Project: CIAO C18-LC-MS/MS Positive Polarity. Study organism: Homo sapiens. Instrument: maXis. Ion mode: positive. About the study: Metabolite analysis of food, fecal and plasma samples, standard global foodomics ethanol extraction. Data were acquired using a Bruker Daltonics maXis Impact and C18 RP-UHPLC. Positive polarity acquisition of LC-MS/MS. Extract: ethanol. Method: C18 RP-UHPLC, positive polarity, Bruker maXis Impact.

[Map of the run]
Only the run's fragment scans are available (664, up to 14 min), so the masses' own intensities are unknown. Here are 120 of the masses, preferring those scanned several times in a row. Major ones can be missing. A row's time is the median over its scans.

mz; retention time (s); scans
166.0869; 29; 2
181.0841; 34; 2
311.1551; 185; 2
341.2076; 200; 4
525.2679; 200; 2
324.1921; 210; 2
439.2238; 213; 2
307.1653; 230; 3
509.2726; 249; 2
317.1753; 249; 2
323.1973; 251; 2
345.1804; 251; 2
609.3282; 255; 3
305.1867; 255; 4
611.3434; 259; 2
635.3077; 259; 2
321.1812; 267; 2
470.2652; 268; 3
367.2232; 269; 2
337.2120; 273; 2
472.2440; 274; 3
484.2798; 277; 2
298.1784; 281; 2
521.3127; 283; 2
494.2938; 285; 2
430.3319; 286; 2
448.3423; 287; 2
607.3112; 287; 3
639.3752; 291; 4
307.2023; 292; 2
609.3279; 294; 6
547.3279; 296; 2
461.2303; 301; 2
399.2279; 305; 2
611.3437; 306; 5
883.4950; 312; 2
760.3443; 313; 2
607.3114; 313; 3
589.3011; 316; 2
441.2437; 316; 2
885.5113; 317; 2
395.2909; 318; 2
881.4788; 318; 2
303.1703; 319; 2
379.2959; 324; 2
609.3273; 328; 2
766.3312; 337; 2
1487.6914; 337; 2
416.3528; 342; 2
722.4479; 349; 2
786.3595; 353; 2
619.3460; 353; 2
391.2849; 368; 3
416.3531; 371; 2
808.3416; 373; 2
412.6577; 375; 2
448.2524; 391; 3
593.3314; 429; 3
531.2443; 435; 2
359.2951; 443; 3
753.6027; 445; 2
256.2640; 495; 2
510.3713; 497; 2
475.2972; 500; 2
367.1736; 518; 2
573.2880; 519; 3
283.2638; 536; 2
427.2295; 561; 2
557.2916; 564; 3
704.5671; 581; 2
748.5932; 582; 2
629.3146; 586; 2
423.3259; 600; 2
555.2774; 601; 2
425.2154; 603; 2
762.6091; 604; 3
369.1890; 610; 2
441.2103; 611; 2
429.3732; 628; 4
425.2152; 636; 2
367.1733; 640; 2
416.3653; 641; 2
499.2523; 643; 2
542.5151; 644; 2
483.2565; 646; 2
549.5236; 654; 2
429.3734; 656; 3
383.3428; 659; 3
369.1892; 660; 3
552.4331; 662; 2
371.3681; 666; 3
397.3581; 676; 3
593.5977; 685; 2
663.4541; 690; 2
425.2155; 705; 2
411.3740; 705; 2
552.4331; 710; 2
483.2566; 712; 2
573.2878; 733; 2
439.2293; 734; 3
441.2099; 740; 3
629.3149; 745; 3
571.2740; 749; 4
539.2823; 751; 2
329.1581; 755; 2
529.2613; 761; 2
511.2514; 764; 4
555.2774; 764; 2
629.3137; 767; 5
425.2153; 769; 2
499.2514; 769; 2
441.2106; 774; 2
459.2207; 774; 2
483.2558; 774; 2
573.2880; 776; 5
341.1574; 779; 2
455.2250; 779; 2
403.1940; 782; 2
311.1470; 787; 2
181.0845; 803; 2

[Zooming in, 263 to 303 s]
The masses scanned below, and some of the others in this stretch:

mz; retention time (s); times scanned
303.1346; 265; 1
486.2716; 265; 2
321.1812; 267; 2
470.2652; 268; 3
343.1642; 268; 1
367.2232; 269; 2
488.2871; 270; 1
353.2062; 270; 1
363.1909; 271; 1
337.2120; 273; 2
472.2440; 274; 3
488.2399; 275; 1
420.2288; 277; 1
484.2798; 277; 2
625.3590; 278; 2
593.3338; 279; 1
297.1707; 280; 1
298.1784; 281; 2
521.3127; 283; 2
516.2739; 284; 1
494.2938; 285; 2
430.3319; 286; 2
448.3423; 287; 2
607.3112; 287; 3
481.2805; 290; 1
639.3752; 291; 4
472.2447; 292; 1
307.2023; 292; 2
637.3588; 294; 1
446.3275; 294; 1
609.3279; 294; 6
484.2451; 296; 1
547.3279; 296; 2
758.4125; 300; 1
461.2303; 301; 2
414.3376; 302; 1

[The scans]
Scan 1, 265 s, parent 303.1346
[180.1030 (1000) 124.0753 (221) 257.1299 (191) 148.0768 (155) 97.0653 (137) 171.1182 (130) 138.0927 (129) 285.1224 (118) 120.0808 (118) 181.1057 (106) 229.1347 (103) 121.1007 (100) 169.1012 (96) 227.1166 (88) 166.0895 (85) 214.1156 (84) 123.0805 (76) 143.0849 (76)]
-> Best ion formula, uncertain: C16H19N2O4+. Confidence 0.59.
Peaks: 97.0653 = C6H9O+; 120.0808 = C8H10N+; 121.1007 = C9H13+; 124.0753 = C7H10NO+; 143.0849 = C11H11+; 169.1012 = C13H13+; 180.1030 = C10H14NO2+; 227.1166 = C14H15N2O+ (C2H4O3 lost); 229.1347 = C14H17N2O+ (C2H2O3 lost); 257.1299 = C15H17N2O2+ (CH2O2 lost); 285.1224 = C16H17N2O3+ (H2O lost)
Chance of each structure for C16H18N2O4 [M+H]+: COC(=O)C(Cc1ccccc1)NC(=O)NCc1ccco1 15%; not listed 85%

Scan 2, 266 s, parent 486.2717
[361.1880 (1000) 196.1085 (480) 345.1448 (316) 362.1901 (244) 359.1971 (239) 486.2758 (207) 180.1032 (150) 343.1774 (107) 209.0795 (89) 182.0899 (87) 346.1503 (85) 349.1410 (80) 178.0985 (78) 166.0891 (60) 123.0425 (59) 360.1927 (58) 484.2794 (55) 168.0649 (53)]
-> [M+Na]+ of C28H37N3O3, probably Bilastine, CCOCCn1c(C2CCN(CCc3ccc(C(C)(C)C(=O)O)cc3)CC2)nc2ccccc21. Another ion of the same compound would help confirm this. Confidence 0.72.
Peaks: 168.0649 = C8H10NO3+; 182.0899 = C6H13N3NaO2+; 343.1774 = C21H24N2NaO+; 345.1448 = C21H22NaO3+; 359.1971 = C23H28NaO2+; 360.1927 = C22H27NNaO2+; 361.1880 = C21H26N2NaO2+; 486.2758 = C28H37N3NaO3+ precursor

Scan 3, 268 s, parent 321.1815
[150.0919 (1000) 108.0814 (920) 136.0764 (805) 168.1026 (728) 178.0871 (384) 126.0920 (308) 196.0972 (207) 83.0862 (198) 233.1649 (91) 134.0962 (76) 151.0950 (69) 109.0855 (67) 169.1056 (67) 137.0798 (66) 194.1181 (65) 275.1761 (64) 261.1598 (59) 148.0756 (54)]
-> Best ion formula, uncertain: C17H25N2O4+. A better scan would help confirm this. Confidence 0.74.
Peaks: 83.0862 = C6H11+; 108.0814 = C7H10N+; 126.0920 = C7H12NO+; 134.0962 = C9H12N+; 136.0764 = C8H10NO+; 148.0756 = C9H10NO+; 150.0919 = C9H12NO+; 168.1026 = C9H14NO2+; 178.0871 = C10H12NO2+; 194.1181 = C11H16NO2+; 196.0972 = C10H14NO3+; 233.1649 = C14H21N2O+ (C3H4O3 lost); 261.1598 = C15H21N2O2+ (C2H4O2 lost); 275.1761 = C16H23N2O2+ (CH2O2 lost)

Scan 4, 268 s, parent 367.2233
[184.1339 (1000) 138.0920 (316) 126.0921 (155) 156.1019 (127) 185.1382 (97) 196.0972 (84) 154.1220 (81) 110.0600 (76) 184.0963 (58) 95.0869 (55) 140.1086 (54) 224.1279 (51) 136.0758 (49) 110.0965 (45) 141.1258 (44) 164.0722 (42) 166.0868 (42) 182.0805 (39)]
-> C19H31N2O5+; most likely C19H30N2O5 as [M+H]+. No structure assigned. A better scan would help confirm this. Confidence 0.84.
Peaks: 110.0600 = C6H8NO+; 110.0965 = C7H12N+; 126.0921 = C7H12NO+; 136.0758 = C8H10NO+; 138.0920 = C8H12NO+; 154.1220 = C9H16NO+; 156.1019 = C8H14NO2+; 166.0868 = C9H12NO2+; 184.0963 = C9H14NO3+; 184.1339 = C10H18NO2+; 196.0972 = C10H14NO3+; 224.1279 = C12H18NO3+

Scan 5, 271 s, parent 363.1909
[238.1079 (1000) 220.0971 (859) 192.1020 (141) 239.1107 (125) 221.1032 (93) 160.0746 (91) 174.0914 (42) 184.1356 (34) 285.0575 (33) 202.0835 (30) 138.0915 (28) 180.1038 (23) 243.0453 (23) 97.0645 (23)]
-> Best ion formula, uncertain: C19H27N2O5+. Confidence 0.65.
Peaks: 160.0746 = C10H10NO+; 174.0914 = C11H12NO+; 192.1020 = C11H14NO2+; 220.0971 = C12H14NO3+; 238.1079 = C12H16NO4+
Chance of each structure for C19H26N2O5 [M+H]+: O=C(NC1CCCCC1)NC1C2COC(O2)C(Oc2ccccc2)C1O 10%; not listed 90%

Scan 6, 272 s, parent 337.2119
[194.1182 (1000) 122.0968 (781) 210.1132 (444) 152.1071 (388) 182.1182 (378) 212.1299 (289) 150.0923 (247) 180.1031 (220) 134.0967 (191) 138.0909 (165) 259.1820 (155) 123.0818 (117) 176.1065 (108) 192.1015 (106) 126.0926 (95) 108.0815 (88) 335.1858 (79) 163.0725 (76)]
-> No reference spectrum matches. Formula candidates: C18H29N2O4+, score 0.36. Low-mass fragments fit 150.0923 C9H12NO+, 134.0967 C9H12N+, 122.0968 C8H12N+, 108.0815 C7H10N+.

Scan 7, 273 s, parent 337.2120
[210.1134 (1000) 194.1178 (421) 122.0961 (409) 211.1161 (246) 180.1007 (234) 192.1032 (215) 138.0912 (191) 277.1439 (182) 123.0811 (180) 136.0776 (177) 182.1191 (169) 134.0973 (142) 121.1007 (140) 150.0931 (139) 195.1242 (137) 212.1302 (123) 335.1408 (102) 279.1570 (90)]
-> Best ion formula, uncertain: C18H29N2O4+. Confidence 0.58.
Peaks: 121.1007 = C9H13+; 122.0961 = C8H12N+; 134.0973 = C9H12N+; 138.0912 = C8H12NO+; 180.1007 = C10H14NO2+; 194.1178 = C11H16NO2+; 195.1242 = C11H17NO2+•; 210.1134 = C11H16NO3+; 277.1439 = C16H21O4+ (C2H8N2 lost); 279.1570 = C16H23O4+ (C2H6N2 lost)

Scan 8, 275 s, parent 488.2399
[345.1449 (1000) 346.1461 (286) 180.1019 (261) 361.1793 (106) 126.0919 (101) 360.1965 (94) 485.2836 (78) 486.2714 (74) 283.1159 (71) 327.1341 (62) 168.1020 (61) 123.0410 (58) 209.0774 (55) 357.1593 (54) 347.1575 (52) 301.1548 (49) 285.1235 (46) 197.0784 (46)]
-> The ion is C25H34N3O7+. A better scan would help confirm this. Confidence 0.90.
Peaks: 126.0919 = C7H12NO+; 168.1020 = C9H14NO2+; 180.1019 = C10H14NO2+; 285.1235 = C16H17N2O3+; 301.1548 = C17H21N2O3+; 327.1341 = C18H19N2O4+; 345.1449 = C18H21N2O5+; 347.1575 = C18H23N2O5+; 357.1593 = C23H21N2O2+; 360.1965 = C24H26NO2+; 361.1793 = C24H25O3+

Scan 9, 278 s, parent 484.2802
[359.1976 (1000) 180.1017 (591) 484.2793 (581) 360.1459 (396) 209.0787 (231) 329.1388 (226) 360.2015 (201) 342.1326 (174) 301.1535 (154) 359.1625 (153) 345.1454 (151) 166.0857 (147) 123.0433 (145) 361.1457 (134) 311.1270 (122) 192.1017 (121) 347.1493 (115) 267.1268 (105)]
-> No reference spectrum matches. No formula scored well.

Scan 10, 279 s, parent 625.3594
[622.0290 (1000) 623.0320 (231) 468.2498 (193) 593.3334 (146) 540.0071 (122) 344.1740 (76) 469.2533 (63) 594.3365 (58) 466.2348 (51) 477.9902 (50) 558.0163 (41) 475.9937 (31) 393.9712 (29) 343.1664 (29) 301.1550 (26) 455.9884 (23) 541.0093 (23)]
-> The ion is C34H49N4O7+. A better scan would help confirm this. Much of the strong signal is not assigned to this ion.

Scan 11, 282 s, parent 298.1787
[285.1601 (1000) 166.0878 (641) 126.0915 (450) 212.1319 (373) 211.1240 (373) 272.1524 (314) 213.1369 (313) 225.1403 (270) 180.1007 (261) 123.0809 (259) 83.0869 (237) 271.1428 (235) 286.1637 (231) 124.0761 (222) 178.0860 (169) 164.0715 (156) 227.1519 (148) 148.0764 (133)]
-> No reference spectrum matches. No formula scored well. Low-mass fragments fit 124.0761 C7H10NO+.

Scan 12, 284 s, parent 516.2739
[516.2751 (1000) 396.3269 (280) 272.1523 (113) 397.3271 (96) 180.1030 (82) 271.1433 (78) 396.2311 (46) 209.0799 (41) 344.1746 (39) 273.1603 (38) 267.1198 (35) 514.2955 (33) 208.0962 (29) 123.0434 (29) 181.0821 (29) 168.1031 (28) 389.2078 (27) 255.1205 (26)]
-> Best ion formula, uncertain: C27H43NNaO5S+. Another ion of the same compound would help confirm this.

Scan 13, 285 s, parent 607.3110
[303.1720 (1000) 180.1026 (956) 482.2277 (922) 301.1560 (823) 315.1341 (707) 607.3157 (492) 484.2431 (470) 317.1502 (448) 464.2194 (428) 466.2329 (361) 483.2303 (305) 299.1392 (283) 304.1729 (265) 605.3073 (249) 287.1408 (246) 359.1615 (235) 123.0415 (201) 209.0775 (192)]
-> Best ion formula, uncertain: C33H43N4O7+. Confidence 0.59. Class: Tetrapyrroles and derivatives.
Peaks: 180.1026 = C10H14NO2+; 299.1392 = C17H19N2O3+; 301.1560 = C17H21N2O3+; 315.1341 = C17H19N2O4+; 317.1502 = C17H21N2O4+; 466.2329 = C26H32N3O5+; 482.2277 = C26H32N3O6+; 484.2431 = C26H34N3O6+; 607.3157 = C33H43N4O7+ precursor

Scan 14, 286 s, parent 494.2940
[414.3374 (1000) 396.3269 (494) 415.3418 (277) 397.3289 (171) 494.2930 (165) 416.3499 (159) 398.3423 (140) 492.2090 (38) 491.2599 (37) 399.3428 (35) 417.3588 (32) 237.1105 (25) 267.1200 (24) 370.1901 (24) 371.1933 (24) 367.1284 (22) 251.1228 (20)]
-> C27H44NO5S+; most likely C27H43NO5S as [M+H]+. No structure assigned. Confidence 0.79.
Peaks: 396.3269 = C27H42NO+ (H2O4S lost); 398.3423 = C27H44NO+ (O4S lost); 414.3374 = C27H44NO2+ (SO3 lost); 494.2930 = C27H44NO5S+ precursor

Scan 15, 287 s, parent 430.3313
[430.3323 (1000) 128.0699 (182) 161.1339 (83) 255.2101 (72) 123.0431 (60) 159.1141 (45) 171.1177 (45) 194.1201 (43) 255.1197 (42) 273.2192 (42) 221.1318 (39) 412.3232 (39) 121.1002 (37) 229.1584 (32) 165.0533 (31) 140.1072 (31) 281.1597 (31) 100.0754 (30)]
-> C27H44NO3+; most likely C27H43NO3 as [M+H]+. No structure assigned. Confidence 0.84.
Peaks: 100.0754 = C5H10NO+; 121.1002 = C9H13+; 128.0699 = C6H10NO2+; 140.1072 = C8H14NO+; 165.0533 = C9H9O3+; 171.1177 = C13H15+; 221.1318 = C17H17+; 229.1584 = C16H21O+; 255.2101 = C19H27+; 273.2192 = C19H29O+; 412.3232 = C27H42NO2+ (H2O lost); 430.3323 = C27H44NO3+ precursor
Chance of each structure: Isoesculeogenin A, CC1C2C(CC3C4CCC5CC(O)CCC5(C)C4CCC32C)OC12NCC(CO)CC2O as [M+H-H2O]+ 7%; CC1CCC2(NC1)OC1CC3C4CC=C5CC(O)CCC5(C)C4C(O)CC3(C)C1C2C as [M+H]+ 5%; CC1CNC2(OC3CC4C5CCC6CC(O)CCC6(C)C5CCC4(C)C3C2C)C(=O)C1 as [M+H]+ (in silico) 4%; not listed 84%

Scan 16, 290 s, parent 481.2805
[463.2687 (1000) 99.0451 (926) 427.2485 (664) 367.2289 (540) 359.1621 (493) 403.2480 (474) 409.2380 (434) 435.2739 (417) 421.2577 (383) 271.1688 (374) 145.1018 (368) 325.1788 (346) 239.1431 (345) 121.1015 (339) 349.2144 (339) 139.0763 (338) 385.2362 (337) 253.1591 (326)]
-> C26H41O8+; most likely C26H40O8 as [M+H]+. No structure assigned. Confidence 0.81.
Peaks: 99.0451 = C5H7O2+; 121.1015 = C9H13+; 139.0763 = C8H11O2+; 145.1018 = C11H13+; 239.1431 = C17H19O+; 253.1591 = C18H21O+; 271.1688 = C18H23O2+; 349.2144 = C24H29O2+; 367.2289 = C24H31O3+; 385.2362 = C24H33O4+; 403.2480 = C24H35O5+ (C2H6O3 lost); 409.2380 = C26H33O4+; 421.2577 = C24H37O6+ (C2H4O2 lost); 427.2485 = C26H35O5+ (3 H2O lost); 435.2739 = C25H39O6+ (CH2O2 lost); 463.2687 = C26H39O7+ (H2O lost)

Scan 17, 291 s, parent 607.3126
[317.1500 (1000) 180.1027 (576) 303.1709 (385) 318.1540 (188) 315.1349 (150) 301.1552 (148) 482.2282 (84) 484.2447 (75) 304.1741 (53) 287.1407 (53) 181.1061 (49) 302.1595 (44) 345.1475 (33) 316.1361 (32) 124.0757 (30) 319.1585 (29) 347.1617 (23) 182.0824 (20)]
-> C33H43N4O7+; most likely C33H42N4O7 as [M+H]+. No structure assigned. Confidence 0.82. Class: Tetrapyrroles and derivatives.
Peaks: 180.1027 = C10H14NO2+; 301.1552 = C17H21N2O3+; 303.1709 = C17H23N2O3+; 315.1349 = C17H19N2O4+; 317.1500 = C17H21N2O4+; 482.2282 = C26H32N3O6+

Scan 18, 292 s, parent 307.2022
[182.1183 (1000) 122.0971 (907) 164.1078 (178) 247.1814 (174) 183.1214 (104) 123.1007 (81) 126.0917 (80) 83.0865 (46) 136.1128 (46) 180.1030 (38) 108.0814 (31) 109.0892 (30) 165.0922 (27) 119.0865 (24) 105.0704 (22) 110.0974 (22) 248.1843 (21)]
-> Best ion formula, uncertain: C17H27N2O3+. Confidence 0.51.
Peaks: 83.0865 = C6H11+; 122.0971 = C8H12N+; 126.0917 = C7H12NO+; 136.1128 = C9H14N+; 164.1078 = C10H14NO+; 182.1183 = C10H16NO2+; 247.1814 = C15H23N2O+ (C2H4O2 lost)

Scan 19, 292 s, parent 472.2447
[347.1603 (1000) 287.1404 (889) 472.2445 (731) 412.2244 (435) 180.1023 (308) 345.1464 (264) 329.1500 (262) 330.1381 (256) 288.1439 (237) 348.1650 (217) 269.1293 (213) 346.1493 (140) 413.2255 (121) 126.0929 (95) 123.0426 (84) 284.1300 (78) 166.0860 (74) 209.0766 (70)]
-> C25H34N3O6+; most likely C25H33N3O6 as [M+H]+. No structure assigned. Confidence 0.90. Class: Tetrapyrroles and derivatives.
Peaks: 166.0860 = C9H12NO2+; 180.1023 = C10H14NO2+; 269.1293 = C16H17N2O2+; 284.1300 = C17H18NO3+; 287.1404 = C16H19N2O3+; 329.1500 = C18H21N2O4+; 347.1603 = C18H23N2O5+; 412.2244 = C23H30N3O4+ (C2H4O2 lost); 472.2445 = C25H34N3O6+ precursor

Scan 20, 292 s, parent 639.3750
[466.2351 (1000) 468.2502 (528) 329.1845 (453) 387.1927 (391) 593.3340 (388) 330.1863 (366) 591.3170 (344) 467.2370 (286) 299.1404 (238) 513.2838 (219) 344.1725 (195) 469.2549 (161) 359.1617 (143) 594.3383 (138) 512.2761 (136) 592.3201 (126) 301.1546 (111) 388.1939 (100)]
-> C35H51N4O7+; most likely C35H50N4O7 as [M+H]+. No structure assigned. Confidence 0.72.
Peaks: 299.1404 = C17H19N2O3+; 301.1546 = C17H21N2O3+; 329.1845 = C19H25N2O3+; 330.1863 = C23H24NO+; 466.2351 = C26H32N3O5+; 468.2502 = C26H34N3O5+; 513.2838 = C30H41O7+; 591.3170 = C33H43N4O6+; 593.3340 = C33H45N4O6+ (C2H6O lost)

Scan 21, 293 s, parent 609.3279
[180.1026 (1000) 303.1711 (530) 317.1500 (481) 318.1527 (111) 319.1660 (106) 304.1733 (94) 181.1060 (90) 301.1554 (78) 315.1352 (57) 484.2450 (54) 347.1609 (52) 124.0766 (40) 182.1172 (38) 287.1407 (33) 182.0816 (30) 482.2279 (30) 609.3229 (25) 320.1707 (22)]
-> C33H45N4O7+; most likely C33H44N4O7 as [M+H]+. No structure assigned. Confidence 0.84. Class: Tetrapyrroles and derivatives.
Peaks: 124.0766 = C7H10NO+; 180.1026 = C10H14NO2+; 301.1554 = C17H21N2O3+; 303.1711 = C17H23N2O3+; 315.1352 = C17H19N2O4+; 317.1500 = C17H21N2O4+; 319.1660 = C17H23N2O4+; 347.1609 = C18H23N2O5+

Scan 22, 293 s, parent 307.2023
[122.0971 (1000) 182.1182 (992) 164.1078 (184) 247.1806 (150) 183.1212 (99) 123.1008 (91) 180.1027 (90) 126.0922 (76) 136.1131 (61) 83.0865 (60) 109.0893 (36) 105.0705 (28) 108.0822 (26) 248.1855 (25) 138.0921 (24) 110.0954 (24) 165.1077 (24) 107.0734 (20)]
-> Best ion formula, uncertain: C17H27N2O3+. Confidence 0.51.
Peaks: 83.0865 = C6H11+; 122.0971 = C8H12N+; 126.0922 = C7H12NO+; 136.1131 = C9H14N+; 164.1078 = C10H14NO+; 180.1027 = C10H14NO2+; 182.1182 = C10H16NO2+; 247.1806 = C15H23N2O+ (C2H4O2 lost)

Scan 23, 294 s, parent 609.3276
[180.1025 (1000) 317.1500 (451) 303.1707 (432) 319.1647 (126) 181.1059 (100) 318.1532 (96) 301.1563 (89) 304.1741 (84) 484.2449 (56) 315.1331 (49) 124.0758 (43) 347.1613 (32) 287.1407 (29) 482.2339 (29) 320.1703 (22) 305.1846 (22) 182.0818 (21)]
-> C33H45N4O7+; most likely C33H44N4O7 as [M+H]+. No structure assigned. Confidence 0.84. Class: Tetrapyrroles and derivatives.
Peaks: 124.0758 = C7H10NO+; 180.1025 = C10H14NO2+; 303.1707 = C17H23N2O3+; 315.1331 = C17H19N2O4+; 317.1500 = C17H21N2O4+; 319.1647 = C17H23N2O4+

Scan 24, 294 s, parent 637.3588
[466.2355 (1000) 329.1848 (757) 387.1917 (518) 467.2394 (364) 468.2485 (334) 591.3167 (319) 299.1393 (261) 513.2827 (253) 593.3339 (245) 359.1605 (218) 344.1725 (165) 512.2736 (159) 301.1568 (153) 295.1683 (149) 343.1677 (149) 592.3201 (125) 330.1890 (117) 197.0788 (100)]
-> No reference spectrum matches. No formula scored well. Neutral losses: C2H6O to 591.3167.

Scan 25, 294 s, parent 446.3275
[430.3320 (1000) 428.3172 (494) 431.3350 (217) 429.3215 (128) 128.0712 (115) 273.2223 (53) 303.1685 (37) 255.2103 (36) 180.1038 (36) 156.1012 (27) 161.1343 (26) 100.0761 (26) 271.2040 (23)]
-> The ion is C27H44NO4+.

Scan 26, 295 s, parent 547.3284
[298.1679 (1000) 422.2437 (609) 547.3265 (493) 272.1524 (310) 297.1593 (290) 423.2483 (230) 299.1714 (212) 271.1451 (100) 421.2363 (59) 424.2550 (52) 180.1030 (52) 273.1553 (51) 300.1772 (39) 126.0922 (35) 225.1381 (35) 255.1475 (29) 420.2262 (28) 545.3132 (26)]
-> Best ion formula, uncertain: C32H43N4O4+. A better scan would help confirm this. Confidence 0.73.
Peaks: 180.1030 = C10H14NO2+; 271.1451 = C16H19N2O2+; 272.1524 = C16H20N2O2+•; 297.1593 = C18H21N2O2+; 298.1679 = C18H22N2O2+•; 421.2363 = C27H33O4+; 422.2437 = C25H32N3O3+; 547.3265 = C32H43N4O4+ precursor

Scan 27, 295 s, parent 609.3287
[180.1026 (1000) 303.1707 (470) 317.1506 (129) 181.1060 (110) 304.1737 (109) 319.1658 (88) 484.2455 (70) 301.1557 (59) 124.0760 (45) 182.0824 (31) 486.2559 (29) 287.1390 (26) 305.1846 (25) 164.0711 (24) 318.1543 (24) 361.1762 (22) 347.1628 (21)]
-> C33H45N4O7+; most likely C33H44N4O7 as [M+H]+. No structure assigned. Confidence 0.86.
Peaks: 124.0760 = C7H10NO+; 180.1026 = C10H14NO2+; 301.1557 = C17H21N2O3+; 303.1707 = C17H23N2O3+; 317.1506 = C17H21N2O4+; 319.1658 = C17H23N2O4+

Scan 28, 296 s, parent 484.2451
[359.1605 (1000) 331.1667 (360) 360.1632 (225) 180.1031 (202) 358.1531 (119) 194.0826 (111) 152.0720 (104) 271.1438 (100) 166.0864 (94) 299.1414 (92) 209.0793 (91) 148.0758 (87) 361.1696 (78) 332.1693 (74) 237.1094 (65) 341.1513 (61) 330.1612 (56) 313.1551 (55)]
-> Best ion formula, uncertain: C26H34N3O6+. Confidence 0.66.
Peaks: 148.0758 = C9H10NO+; 166.0864 = C9H12NO2+; 180.1031 = C10H14NO2+; 194.0826 = C13H10N2+•; 271.1438 = C16H19N2O2+; 313.1551 = C18H21N2O3+; 358.1531 = C19H22N2O5+•; 359.1605 = C19H23N2O5+

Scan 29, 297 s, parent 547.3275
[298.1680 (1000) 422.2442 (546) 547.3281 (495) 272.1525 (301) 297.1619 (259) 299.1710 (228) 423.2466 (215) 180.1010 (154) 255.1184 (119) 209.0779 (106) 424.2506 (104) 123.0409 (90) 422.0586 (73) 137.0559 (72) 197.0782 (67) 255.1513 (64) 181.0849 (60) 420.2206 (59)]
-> Best ion formula, uncertain: C32H43N4O4+. A better scan would help confirm this. Confidence 0.69.
Peaks: 180.1010 = C10H14NO2+; 181.0849 = C10H13O3+; 272.1525 = C16H20N2O2+•; 297.1619 = C23H21+; 298.1680 = C18H22N2O2+•; 422.2442 = C25H32N3O3+; 547.3281 = C32H43N4O4+ precursor

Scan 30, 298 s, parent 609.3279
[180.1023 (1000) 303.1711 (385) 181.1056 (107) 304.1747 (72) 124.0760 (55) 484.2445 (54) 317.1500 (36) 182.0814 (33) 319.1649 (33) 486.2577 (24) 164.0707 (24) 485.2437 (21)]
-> C33H45N4O7+; most likely C33H44N4O7 as [M+H]+. No structure assigned. Confidence 0.87. Class: Tetrapyrroles and derivatives.
Peaks: 124.0760 = C7H10NO+; 180.1023 = C10H14NO2+; 303.1711 = C17H23N2O3+

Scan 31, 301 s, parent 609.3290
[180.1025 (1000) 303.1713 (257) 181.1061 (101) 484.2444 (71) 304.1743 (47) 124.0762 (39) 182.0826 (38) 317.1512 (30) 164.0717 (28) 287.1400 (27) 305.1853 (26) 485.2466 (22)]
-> C33H45N4O7+; most likely C33H44N4O7 as [M+H]+. No structure assigned. Confidence 0.87.
Peaks: 180.1025 = C10H14NO2+; 303.1713 = C17H23N2O3+

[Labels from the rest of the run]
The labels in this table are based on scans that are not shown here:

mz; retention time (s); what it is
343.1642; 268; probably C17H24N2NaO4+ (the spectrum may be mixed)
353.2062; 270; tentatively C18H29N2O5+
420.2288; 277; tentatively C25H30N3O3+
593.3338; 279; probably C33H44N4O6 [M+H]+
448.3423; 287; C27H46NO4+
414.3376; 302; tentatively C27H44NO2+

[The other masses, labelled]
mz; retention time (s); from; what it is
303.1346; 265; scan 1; tentatively C16H19N2O4+
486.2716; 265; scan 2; likely Bilastine, C28H37N3O3 [M+Na]+
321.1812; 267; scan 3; tentatively C17H25N2O4+
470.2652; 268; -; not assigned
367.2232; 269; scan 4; probably C19H30N2O5 [M+H]+
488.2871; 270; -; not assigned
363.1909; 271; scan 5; tentatively C19H27N2O5+
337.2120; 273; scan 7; tentatively C18H29N2O4+
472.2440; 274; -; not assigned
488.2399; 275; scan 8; probably C25H34N3O7+
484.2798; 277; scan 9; not assigned
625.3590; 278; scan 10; probably C34H49N4O7+ (the spectrum may be mixed)
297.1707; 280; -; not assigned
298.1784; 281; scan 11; not assigned
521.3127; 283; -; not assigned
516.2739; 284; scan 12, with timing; probably [M+Na]+ of the molecule that gives 494.2938 (C27H43NO5S)
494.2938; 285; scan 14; probably C27H43NO5S [M+H]+
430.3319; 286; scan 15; probably C27H43NO3 [M+H]+
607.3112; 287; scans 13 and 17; probably C33H42N4O7 [M+H]+
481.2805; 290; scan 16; probably C26H40O8 [M+H]+
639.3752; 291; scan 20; probably C35H50N4O7 [M+H]+
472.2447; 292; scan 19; probably C25H33N3O6 [M+H]+
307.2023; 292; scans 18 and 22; tentatively C17H27N2O3+
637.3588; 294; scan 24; not assigned
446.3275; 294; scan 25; probably C27H44NO4+
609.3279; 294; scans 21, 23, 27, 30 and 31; probably C33H44N4O7 [M+H]+
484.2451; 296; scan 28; tentatively C26H34N3O6+
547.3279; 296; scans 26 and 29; tentatively C32H43N4O4+
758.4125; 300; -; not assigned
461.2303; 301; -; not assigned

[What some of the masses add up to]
- At 285 s, 2 masses probably come from one molecule, C27H43NO5S: 494.2938 [M+H]+ and 516.2739 [M+Na]+.